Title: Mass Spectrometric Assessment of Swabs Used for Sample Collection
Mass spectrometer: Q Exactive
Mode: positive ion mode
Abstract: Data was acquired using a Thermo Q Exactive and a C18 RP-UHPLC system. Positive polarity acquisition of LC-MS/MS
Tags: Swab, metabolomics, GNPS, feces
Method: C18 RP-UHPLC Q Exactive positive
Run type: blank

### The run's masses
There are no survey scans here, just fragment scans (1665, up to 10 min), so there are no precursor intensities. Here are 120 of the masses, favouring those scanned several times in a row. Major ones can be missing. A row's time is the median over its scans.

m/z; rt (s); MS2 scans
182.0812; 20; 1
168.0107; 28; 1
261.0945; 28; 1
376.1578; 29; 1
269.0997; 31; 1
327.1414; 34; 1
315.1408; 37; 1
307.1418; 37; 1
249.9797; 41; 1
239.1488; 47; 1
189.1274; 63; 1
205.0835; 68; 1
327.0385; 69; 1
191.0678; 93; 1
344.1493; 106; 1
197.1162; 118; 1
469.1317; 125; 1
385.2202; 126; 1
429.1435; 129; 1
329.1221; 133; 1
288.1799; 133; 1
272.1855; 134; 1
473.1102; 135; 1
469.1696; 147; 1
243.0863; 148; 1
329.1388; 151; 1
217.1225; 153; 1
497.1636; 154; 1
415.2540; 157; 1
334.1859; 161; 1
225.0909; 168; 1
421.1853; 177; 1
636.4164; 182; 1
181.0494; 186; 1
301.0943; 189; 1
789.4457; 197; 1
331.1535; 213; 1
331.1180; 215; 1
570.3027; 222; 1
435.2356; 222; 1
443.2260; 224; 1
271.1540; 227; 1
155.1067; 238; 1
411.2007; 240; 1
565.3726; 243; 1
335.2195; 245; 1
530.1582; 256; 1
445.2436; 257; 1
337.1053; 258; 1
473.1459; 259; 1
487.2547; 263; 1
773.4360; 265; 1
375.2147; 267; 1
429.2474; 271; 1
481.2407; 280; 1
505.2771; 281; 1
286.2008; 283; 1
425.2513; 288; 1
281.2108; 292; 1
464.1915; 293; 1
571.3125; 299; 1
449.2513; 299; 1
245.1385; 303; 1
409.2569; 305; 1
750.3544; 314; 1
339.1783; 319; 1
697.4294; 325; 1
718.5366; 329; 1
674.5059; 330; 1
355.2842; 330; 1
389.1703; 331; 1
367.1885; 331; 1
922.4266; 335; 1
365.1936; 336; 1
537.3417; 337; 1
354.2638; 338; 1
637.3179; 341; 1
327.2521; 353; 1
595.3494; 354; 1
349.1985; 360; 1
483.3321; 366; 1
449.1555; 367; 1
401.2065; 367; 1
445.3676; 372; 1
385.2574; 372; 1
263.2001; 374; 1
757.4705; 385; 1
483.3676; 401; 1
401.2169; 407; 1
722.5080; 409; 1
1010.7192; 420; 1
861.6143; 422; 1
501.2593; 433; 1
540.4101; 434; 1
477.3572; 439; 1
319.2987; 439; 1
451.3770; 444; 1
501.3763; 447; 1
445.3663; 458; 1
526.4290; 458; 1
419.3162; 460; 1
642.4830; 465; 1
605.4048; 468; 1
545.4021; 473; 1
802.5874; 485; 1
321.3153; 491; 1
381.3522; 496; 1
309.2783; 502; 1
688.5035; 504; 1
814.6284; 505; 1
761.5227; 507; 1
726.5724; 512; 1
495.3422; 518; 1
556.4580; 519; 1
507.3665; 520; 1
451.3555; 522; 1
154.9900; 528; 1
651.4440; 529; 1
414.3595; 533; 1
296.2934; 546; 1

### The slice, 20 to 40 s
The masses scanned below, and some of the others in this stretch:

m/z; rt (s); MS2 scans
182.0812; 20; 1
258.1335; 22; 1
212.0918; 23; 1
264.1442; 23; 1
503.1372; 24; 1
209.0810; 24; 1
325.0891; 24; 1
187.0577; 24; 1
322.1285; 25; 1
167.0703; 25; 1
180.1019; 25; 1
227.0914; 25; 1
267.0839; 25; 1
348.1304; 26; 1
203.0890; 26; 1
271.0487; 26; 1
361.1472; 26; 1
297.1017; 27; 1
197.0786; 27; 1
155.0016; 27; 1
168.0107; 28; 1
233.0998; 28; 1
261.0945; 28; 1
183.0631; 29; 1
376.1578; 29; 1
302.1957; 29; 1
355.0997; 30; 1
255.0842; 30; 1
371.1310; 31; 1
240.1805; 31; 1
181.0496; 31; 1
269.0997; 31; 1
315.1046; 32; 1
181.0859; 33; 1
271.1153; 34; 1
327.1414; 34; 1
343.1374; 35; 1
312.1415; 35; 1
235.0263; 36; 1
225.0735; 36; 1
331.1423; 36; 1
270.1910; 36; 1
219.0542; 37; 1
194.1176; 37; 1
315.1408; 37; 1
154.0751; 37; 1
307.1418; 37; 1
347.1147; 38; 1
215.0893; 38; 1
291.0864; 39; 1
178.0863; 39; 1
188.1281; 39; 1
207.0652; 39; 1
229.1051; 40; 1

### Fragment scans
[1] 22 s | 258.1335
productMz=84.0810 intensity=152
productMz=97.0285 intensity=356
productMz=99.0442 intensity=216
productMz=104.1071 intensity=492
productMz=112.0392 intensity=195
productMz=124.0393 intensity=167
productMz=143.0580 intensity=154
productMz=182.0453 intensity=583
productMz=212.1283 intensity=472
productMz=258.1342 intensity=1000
Ion formula C12H20NO5+; adduct and structure open.
Fragment ions: 84.0810 C5H10N+ loss of C7H10O5; 97.0285 C5H5O2+ loss of C7H15NO3; 99.0442 C5H7O2+ loss of C7H13NO3; 104.1071 C5H14NO+ loss of C7H6O4; 112.0392 C5H6NO2+ loss of C7H14O3; 124.0393 C6H6NO2+ loss of C6H14O3; 212.1283 C11H18NO3+ loss of CH2O2; 258.1342 C12H20NO5+ precursor

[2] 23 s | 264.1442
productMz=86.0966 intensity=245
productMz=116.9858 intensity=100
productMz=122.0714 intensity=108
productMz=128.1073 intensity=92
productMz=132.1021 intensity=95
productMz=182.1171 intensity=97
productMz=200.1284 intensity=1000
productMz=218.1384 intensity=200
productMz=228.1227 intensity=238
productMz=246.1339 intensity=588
C11H22NO6+; most likely C11H21NO6 as [M+H]+. No structure assigned. Likely class: Carboxylic acids and derivatives.
Structure candidates for C11H21NO6 [M+H]+, most likely first: CC(C)CC(NCC(=O)C(O)C(O)CO)C(=O)O 19%; CC(C)CC(NCC1(O)OCC(O)C1O)C(=O)O (in silico) 6%; something else 75%
Fragment ions: 86.0966 C5H12N+ loss of C6H10O6; 128.1073 C7H14NO+ loss of C4H8O5; 132.1021 C6H14NO2+ loss of C5H8O4; 182.1171 C10H16NO2+; 200.1284 C10H18NO3+ loss of CH2O2 + H2O; 218.1384 C10H20NO4+ loss of CH2O2; 228.1227 C11H18NO4+ loss of 2 H2O; 246.1339 C11H20NO5+ loss of H2O

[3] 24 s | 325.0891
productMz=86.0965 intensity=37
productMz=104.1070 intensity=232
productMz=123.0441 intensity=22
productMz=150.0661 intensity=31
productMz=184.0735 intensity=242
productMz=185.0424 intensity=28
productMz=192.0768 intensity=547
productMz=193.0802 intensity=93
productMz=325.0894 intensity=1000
By mass alone: 104.1070 C5H14NO+, 86.0965 C5H12N+. Often a marker: 104.1070 (choline); isomers are possible. No formula scored well. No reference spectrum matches.

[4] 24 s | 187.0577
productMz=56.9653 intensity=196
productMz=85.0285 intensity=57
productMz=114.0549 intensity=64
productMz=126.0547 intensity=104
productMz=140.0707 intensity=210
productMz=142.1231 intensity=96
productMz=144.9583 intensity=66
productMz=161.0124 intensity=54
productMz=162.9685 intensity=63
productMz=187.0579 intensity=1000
By mass alone: 114.0549 C5H8NO2+. No formula scored well. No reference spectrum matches.

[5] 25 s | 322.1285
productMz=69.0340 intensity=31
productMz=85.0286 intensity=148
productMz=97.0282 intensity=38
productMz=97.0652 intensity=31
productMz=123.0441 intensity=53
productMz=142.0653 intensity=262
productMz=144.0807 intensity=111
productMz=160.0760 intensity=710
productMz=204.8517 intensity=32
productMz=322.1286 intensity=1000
Ion formula C16H20NO6+; adduct and structure open.
Fragment ions: 69.0340 C4H5O+; 85.0286 C4H5O2+; 97.0282 C5H5O2+; 97.0652 C6H9O+; 123.0441 C7H7O2+ loss of C9H13NO4; 142.0653 C10H8N+ loss of C6H12O6; 144.0807 C10H10N+ loss of C6H10O6; 160.0760 C10H10NO+ loss of C6H10O5; 322.1286 C16H20NO6+ precursor

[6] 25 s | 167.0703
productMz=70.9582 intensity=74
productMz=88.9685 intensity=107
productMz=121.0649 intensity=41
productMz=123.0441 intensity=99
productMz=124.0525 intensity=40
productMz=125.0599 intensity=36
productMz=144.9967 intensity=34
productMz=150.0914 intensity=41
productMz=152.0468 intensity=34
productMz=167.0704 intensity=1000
C9H11O3+; most likely C9H10O3 as [M+H]+. No structure assigned.

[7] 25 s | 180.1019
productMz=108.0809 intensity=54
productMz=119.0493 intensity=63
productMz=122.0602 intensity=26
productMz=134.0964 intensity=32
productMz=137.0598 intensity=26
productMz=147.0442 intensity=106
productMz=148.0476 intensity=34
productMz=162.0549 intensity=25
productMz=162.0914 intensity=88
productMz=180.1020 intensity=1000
Ion formula C10H14NO2+; adduct and structure open.
Structure candidates for C10H13NO2 [M+H]+, most likely first: CC(O)=C1CC(=O)C2=C1CCCN2 9%; Maltoxazine, O=C1CCC2=C1N1CCCC1OC2 5%; something else 86%
Fragment ions: 108.0809 C7H10N+ loss of C3H4O2; 119.0493 C8H7O+ loss of C2H7NO; 122.0602 C7H8NO+ loss of C3H6O; 134.0964 C9H12N+ loss of CH2O2; 137.0598 C8H9O2+ loss of C2H5N; 162.0914 C10H12NO+ loss of H2O; 180.1020 C10H14NO2+ precursor

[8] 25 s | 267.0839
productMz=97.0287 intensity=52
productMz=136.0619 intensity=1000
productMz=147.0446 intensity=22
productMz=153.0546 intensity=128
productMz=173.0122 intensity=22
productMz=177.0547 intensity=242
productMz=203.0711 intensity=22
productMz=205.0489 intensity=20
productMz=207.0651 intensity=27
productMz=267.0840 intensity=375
Ion formula C11H16NaO6+; adduct and structure open. Another ion of the same compound would help confirm this. Much of the strong signal is not assigned to this ion.

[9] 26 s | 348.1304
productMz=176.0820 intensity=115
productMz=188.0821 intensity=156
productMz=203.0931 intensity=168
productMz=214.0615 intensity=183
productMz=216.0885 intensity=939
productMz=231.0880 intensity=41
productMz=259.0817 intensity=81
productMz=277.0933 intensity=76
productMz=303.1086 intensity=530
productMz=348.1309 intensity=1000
[M+H]+ of C15H17N5O5; best candidate, uncertain: Kinetin Riboside, OCC1OC(n2cnc3c(NCc4ccco4)ncnc32)C(O)C1O.
Structure candidates for C15H17N5O5 [M+H]+, most likely first: Kinetin Riboside, OCC1OC(n2cnc3c(NCc4ccco4)ncnc32)C(O)C1O 66%; something else 34%
Fragment ions: 176.0820 C9H10N3O+ loss of C6H8N2O4; 188.0821 C10H10N3O+ loss of C5H8N2O4; 203.0931 C10H11N4O+ loss of C5H7NO4; 214.0615 C11H8N3O2+ loss of C4H10N2O3; 216.0885 C10H10N5O+ loss of C5H8O4; 231.0880 C11H11N4O2+ loss of C4H7NO3; 259.0817 C12H11N4O3+ loss of C3H7NO2; 277.0933 C12H13N4O4+ loss of C3H5NO; 303.1086 C14H15N4O4+ loss of CH3NO; 348.1309 C15H18N5O5+ precursor

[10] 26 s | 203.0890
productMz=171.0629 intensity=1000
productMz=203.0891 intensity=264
C7H16NaO5+; most likely C7H16O5 as [M+Na]+. No structure assigned. This scan alone may not settle the call.
Structure candidates for C7H16O5 [M+Na]+, most likely first: COC(CC(O)C(O)CO)OC (in silico) 7%; COC(OC)C(O)C(O)C(C)O (in silico) 4%; something else 89%
Fragment ions: 171.0629 C6H12NaO4+ loss of CH4O; 203.0891 C7H16NaO5+ precursor

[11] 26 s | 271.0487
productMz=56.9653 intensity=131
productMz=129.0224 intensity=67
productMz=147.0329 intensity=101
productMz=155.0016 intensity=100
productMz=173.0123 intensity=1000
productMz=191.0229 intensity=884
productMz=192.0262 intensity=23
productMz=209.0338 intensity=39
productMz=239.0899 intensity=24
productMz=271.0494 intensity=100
Reads as metal adduct ion.

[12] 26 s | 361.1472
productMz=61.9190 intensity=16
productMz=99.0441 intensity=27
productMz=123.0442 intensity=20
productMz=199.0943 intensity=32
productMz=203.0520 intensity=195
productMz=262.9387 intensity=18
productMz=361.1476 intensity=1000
Best ion formula, uncertain: C14H26NaO9+.
Structure candidates for C14H26O9 [M+Na]+, most likely first: CCCC(O)(C(=O)OC)C(C)OC1OC(CO)C(O)C(O)C1O 20%; CC1OC(C)(C)C(O)C(O)C1OC1OC(CO)C(O)C(O)C1O 4%; CC1OC(CO)C(OC2OC(CO)C(O)C(O)C2O)C(O)C1C 4%; CC(CCC(O)CCC(=O)O)OC1OC(CO)C(O)C(O)C1O (in silico) 3%; something else 69%
Fragment ions: 99.0441 C5H7O2+; 123.0442 C7H7O2+; 199.0943 C8H16NaO4+ loss of C6H10O5; 203.0520 C6H12NaO6+ loss of C8H14O3; 361.1476 C14H26NaO9+ precursor

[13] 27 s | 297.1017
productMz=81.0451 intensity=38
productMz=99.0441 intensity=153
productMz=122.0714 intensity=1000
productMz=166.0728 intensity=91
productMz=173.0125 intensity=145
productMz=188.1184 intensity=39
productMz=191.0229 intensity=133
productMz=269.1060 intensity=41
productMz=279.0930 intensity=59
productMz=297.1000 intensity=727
Candidate ion formulas, none certain: C12H17N4O3S+ 0.88. If right, neutral C12H16N4O3S, [M+H]+. If C12H17N4O3S+: peaks explained: 269.1060 C11H17N4O2S+, 191.0229 C4H7N4O3S+, 173.0125 C4H5N4O2S+, 122.0714 C6H8N3+, 99.0441 C5H7O2+. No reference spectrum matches.

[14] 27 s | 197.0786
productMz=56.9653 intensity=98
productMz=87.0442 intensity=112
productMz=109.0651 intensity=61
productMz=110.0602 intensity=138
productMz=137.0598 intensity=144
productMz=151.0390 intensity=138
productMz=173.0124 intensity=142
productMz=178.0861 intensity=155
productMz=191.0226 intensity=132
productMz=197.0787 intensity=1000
Ion formula C8H14NaO4+; adduct and structure open. Another ion of the same compound would help confirm this.

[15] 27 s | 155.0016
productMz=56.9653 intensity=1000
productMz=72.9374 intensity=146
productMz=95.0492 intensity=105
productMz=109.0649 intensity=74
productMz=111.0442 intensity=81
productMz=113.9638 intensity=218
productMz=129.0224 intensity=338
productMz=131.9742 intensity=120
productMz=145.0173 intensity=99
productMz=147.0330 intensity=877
Probably not a sample metabolite as such: calcium adduct ion, CaC5H7O3+.

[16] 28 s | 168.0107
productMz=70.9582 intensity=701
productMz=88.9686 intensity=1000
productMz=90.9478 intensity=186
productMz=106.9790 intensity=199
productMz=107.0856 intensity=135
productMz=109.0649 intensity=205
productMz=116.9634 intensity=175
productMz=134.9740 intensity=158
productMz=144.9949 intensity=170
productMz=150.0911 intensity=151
Probably not a sample metabolite as such: iron adduct ion, FeC6H10NO+.

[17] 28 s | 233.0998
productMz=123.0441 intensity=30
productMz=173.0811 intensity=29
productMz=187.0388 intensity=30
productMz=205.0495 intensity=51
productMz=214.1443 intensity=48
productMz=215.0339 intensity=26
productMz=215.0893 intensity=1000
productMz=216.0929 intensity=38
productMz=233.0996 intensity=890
Best ion formula, uncertain: C8H18NaO6+. This scan alone may not settle the call.
Fragment ions: 215.0893 C8H16NaO5+ loss of H2O; 233.0996 C8H18NaO6+ precursor

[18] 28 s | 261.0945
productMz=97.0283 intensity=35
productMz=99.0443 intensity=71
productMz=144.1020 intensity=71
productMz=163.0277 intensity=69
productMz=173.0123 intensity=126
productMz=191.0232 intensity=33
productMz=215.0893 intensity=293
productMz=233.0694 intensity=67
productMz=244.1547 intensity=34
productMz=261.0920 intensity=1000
Mass differences fit CH2O2 to 215.0893. By mass alone: 99.0443 C5H7O2+, 97.0283 C5H5O2+. No formula scored well. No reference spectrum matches.

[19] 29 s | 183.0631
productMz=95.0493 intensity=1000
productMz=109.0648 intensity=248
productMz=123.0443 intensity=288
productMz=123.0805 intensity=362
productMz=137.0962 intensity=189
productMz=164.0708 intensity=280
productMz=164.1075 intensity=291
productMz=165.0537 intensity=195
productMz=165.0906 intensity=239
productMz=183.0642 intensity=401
Mass differences fit H2O to 165.0537. No formula scored well. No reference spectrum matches.

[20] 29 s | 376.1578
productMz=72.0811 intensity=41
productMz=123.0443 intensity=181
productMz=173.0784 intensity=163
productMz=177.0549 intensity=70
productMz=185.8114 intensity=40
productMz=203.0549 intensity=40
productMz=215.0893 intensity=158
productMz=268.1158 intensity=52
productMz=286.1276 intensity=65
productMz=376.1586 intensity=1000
Mass differences fit C8H13NO5 to 173.0784. Candidate ion formulas, none certain: C14H27NNaO9+ 0.60. If right, neutral C14H27NO9, [M+Na]+. If C14H27NNaO9+: fragment formulas: 268.1158 C11H19NNaO5+, 215.0893 C8H16NaO5+, 203.0549 C8H11O6+, 177.0549 C10H9O3+, 173.0784 C6H14NaO4+, 123.0443 C7H7O2+, 72.0811 C4H10N+. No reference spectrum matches.

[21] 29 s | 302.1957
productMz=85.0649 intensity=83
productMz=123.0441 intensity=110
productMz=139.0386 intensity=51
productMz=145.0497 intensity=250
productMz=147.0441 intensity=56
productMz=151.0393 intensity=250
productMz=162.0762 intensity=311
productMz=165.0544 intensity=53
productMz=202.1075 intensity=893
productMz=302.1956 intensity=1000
Best ion formula, uncertain: C15H28NO5+.
Structure candidates for C15H27NO5 [M+H]+, most likely first: CC1(C)CC(O)CC(C)(C)N1CCOC(=O)CCC(=O)O 22%; CC1(C)CC(O)CC(C)(C)N1CCOC(=O)CCOC=O 8%; something else 70%
Fragment ions: 85.0649 C5H9O+; 123.0441 C7H7O2+; 139.0386 C7H7O3+; 145.0497 C6H9O4+ loss of C9H19NO; 147.0441 C9H7O2+; 151.0393 C8H7O3+; 162.0762 C6H12NO4+ loss of C9H16O; 165.0544 C9H9O3+; 202.1075 C9H16NO4+ loss of C6H12O; 302.1956 C15H28NO5+ precursor

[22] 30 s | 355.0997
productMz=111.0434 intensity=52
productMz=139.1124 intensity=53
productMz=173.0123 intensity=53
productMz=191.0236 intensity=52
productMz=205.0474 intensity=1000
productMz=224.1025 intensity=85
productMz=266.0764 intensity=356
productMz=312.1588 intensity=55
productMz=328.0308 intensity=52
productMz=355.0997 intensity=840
C14H20NaO9+; most likely C14H20O9 as [M+Na]+. No structure assigned. Likely class: Organooxygen compounds. This scan alone may not settle the call.
Structure candidates for C14H20O9 [M+Na]+, most likely first: Koaburaside, COc1cc(OC2OC(CO)C(O)C(O)C2O)cc(OC)c1O 9%; Leonuriside A, COc1cc(O)cc(OC)c1OC1OC(CO)C(O)C(O)C1O 5%; something else 86%
Fragment ions: 111.0434 C6H7O2+; 139.1124 C9H15O+; 205.0474 C9H10NaO4+ loss of C5H10O5; 266.0764 C11H15NaO6+•; 355.0997 C14H20NaO9+ precursor

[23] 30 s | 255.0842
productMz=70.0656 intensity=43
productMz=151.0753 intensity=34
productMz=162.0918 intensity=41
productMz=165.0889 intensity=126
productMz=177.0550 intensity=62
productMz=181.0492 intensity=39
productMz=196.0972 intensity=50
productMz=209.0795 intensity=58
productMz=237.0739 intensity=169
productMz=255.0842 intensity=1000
Mass differences fit H2O to 237.0739, CH2O2 to 209.0795. By mass alone: 70.0656 C4H8N+. Often a marker: 70.0656 (proline immonium); isomers are possible. No formula scored well. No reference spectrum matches.

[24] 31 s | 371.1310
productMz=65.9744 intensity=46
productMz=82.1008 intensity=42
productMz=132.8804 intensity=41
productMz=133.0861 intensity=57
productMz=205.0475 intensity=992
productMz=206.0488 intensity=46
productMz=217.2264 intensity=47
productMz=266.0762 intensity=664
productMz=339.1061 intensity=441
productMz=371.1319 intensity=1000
Mass differences fit CH4O to 339.1061. Candidate ion formulas, none certain: C15H24NaO9+ 0.58. If right, neutral C15H24O9, [M+Na]+. If C15H24NaO9+: assigned ions: 339.1061 C14H20NaO8+, 205.0475 C9H10NaO4+, 133.0861 C6H13O3+. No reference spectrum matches.

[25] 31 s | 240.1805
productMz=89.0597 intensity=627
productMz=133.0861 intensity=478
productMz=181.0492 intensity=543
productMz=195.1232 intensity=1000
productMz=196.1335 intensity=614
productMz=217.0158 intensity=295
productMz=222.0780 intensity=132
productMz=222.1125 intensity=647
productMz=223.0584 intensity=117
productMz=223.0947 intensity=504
Ion formula C10H26NO5+; adduct and structure open. This scan alone may not settle the call.

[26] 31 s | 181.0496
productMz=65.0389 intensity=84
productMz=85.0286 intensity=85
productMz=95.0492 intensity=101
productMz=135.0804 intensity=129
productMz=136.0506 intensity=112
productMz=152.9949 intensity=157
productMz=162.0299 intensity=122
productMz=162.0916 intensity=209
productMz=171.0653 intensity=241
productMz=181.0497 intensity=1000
Ion formula C9H9O4+; adduct and structure open.

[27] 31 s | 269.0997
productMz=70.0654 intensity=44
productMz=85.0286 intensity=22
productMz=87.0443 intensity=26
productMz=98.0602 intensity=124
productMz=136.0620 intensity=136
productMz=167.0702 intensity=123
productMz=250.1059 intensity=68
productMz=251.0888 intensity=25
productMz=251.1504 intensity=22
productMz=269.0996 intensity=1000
Mass differences fit H2O to 251.0888. By mass alone: 136.0620 C5H6N5+, 98.0602 C5H8NO+, 87.0443 C4H7O2+, 85.0286 C4H5O2+, 70.0654 C4H8N+. Often a marker: 136.0620 (protonated adenine), 70.0654 (proline immonium); isomers are possible. No formula scored well. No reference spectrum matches.

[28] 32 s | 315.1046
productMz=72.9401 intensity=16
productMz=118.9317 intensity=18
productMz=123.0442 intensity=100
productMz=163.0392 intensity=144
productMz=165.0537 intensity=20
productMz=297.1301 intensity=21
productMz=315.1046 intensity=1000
By mass alone: 123.0442 C7H7O2+. Candidate ion formulas, none certain: C18H19O3S+ 0.20; C12H20NaO8+ 0.20. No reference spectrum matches.

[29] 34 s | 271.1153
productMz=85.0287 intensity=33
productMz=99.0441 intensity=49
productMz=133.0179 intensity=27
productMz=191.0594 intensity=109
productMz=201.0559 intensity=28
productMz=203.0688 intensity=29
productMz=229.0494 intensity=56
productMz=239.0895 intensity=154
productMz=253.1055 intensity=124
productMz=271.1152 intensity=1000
Best ion formula, uncertain: C11H20NaO6+.
Fragment ions: 85.0287 C4H5O2+ loss of C7H15NaO4; 99.0441 C5H7O2+ loss of C6H13NaO4; 239.0895 C10H16NaO5+ loss of CH4O; 253.1055 C11H18NaO5+ loss of H2O; 271.1152 C11H20NaO6+ precursor

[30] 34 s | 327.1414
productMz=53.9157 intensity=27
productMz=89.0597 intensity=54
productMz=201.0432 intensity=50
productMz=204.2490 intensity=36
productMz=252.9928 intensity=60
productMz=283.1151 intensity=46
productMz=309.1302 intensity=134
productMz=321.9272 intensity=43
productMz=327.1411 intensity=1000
Best ion formula, uncertain: C14H24NaO7+.
Fragment ions: 89.0597 C4H9O2+; 283.1151 C12H20NaO6+ loss of C2H4O; 309.1302 C14H22NaO6+ loss of H2O; 327.1411 C14H24NaO7+ precursor

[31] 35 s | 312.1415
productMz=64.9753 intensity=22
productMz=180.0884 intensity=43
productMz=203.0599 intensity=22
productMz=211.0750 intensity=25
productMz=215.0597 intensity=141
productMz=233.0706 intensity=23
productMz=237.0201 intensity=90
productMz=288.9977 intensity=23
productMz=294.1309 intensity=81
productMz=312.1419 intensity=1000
Best ion formula, uncertain: C13H23NNaO6+. Another ion of the same compound would help confirm this.

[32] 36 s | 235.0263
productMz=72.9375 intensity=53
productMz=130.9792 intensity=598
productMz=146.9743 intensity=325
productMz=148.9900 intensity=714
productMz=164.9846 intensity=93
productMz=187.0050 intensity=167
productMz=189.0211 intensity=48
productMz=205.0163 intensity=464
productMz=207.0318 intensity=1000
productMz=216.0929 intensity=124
Probably not a sample metabolite as such: iron adduct ion, FeC7H15O5+.

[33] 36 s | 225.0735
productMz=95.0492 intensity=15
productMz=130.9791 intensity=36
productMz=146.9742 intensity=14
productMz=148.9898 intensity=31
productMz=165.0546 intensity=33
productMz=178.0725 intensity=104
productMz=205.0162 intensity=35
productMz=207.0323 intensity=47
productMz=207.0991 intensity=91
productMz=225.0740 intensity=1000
Best ion formula, uncertain: C9H14NaO5+. Another ion of the same compound would help confirm this.

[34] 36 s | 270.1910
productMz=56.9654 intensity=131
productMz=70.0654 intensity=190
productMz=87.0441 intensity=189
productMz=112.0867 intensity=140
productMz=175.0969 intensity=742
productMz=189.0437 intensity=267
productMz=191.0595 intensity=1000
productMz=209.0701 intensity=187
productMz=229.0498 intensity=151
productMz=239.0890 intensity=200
Best ion formula, uncertain: C12H24N5O2+. This scan alone may not settle the call.

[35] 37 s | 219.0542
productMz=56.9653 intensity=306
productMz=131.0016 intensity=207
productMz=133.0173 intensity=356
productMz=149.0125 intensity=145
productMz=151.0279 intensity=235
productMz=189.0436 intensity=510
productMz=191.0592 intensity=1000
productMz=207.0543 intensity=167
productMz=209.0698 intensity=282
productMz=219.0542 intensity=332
Probably not a sample metabolite as such: calcium adduct ion, CaC7H15O5+.

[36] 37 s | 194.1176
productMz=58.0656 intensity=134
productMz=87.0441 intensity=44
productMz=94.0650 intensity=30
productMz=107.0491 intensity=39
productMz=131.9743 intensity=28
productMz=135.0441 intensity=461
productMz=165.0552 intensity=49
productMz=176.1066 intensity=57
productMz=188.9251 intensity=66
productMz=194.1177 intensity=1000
C11H16NO2+; most likely C11H15NO2 as [M+H]+. No structure assigned.
Fragment ions: 58.0656 C3H8N+ loss of C8H8O2; 87.0441 C4H7O2+ loss of C7H9N; 94.0650 C6H8N+ loss of C5H8O2; 107.0491 C7H7O+ loss of C4H9NO; 135.0441 C8H7O2+ loss of C3H9N; 176.1066 C11H14NO+ loss of H2O; 194.1177 C11H16NO2+ precursor

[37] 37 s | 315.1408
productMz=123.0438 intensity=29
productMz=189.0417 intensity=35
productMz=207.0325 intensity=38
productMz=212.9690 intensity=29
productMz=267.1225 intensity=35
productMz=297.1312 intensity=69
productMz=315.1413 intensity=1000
Best ion formula, uncertain: C13H24NaO7+.

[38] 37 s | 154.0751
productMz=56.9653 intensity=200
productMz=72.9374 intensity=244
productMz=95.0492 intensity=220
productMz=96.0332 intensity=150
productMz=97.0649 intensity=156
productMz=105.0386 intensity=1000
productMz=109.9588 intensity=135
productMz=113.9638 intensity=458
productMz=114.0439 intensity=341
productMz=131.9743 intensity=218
By mass alone: 97.0649 C6H9O+, 95.0492 C6H7O+. No formula scored well. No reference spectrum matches.

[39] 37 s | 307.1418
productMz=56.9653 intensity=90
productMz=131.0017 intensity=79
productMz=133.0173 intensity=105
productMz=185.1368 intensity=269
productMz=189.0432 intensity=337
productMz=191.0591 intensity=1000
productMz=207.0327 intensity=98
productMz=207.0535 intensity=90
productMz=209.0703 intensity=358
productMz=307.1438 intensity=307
Probably not a sample metabolite as such: calcium adduct ion, CaC12H27O6+.

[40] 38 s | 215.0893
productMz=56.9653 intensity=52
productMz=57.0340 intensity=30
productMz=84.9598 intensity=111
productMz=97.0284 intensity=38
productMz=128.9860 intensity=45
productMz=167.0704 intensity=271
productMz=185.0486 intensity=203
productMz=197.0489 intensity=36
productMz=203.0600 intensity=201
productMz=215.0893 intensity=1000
Best ion formula, uncertain: C8H16NaO5+. This scan alone may not settle the call.

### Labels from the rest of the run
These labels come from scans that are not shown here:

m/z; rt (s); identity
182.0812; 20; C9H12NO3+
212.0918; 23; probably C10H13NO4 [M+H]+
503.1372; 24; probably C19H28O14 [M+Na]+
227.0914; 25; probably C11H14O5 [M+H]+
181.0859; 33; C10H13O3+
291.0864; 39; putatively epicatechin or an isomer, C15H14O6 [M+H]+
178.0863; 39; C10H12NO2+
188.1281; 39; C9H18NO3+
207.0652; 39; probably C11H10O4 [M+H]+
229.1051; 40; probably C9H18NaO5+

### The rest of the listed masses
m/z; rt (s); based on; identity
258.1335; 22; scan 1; C12H20NO5+
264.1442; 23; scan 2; probably C11H21NO6 [M+H]+
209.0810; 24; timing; probably [M+H-H2O]+ of the molecule that gives 227.0914 (C11H14O5)
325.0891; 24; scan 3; unknown
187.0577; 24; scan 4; unknown
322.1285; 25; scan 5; C16H20NO6+
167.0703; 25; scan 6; probably C9H10O3 [M+H]+
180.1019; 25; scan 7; C10H14NO2+
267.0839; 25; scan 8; probably C11H16NaO6+ (the spectrum may be mixed)
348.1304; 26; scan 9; tentatively Kinetin Riboside, C15H17N5O5 [M+H]+
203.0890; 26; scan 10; probably C7H16O5 [M+Na]+
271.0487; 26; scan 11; probably a metal adduct ion
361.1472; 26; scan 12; tentatively C14H26NaO9+
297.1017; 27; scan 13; unknown
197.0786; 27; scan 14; probably C8H14NaO4+
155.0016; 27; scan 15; probably a calcium adduct ion
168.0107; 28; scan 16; probably an iron adduct ion
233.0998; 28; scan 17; tentatively C8H18NaO6+
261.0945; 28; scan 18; unknown
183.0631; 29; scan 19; unknown
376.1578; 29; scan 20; unknown
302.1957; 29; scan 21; tentatively C15H28NO5+
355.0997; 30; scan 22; probably C14H20O9 [M+Na]+
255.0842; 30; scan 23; unknown
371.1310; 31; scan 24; unknown
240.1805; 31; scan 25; probably C10H26NO5+
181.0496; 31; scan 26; probably C9H9O4+
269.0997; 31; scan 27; unknown
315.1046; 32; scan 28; unknown
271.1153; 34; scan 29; tentatively C11H20NaO6+
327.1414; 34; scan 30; tentatively C14H24NaO7+
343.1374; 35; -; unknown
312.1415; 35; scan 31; tentatively C13H23NNaO6+
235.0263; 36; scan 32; probably an iron adduct ion
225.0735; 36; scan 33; tentatively C9H14NaO5+
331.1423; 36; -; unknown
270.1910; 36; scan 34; tentatively C12H24N5O2+
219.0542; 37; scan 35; probably a calcium adduct ion
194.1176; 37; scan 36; probably C11H15NO2 [M+H]+
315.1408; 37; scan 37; tentatively C13H24NaO7+
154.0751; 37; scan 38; unknown
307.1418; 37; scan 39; probably a calcium adduct ion
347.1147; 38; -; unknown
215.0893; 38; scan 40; tentatively C8H16NaO5+

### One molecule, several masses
- At 25 s, 2 masses probably come from one molecule, C11H14O5: 227.0914 [M+H]+ and 209.0810 [M+H-H2O]+.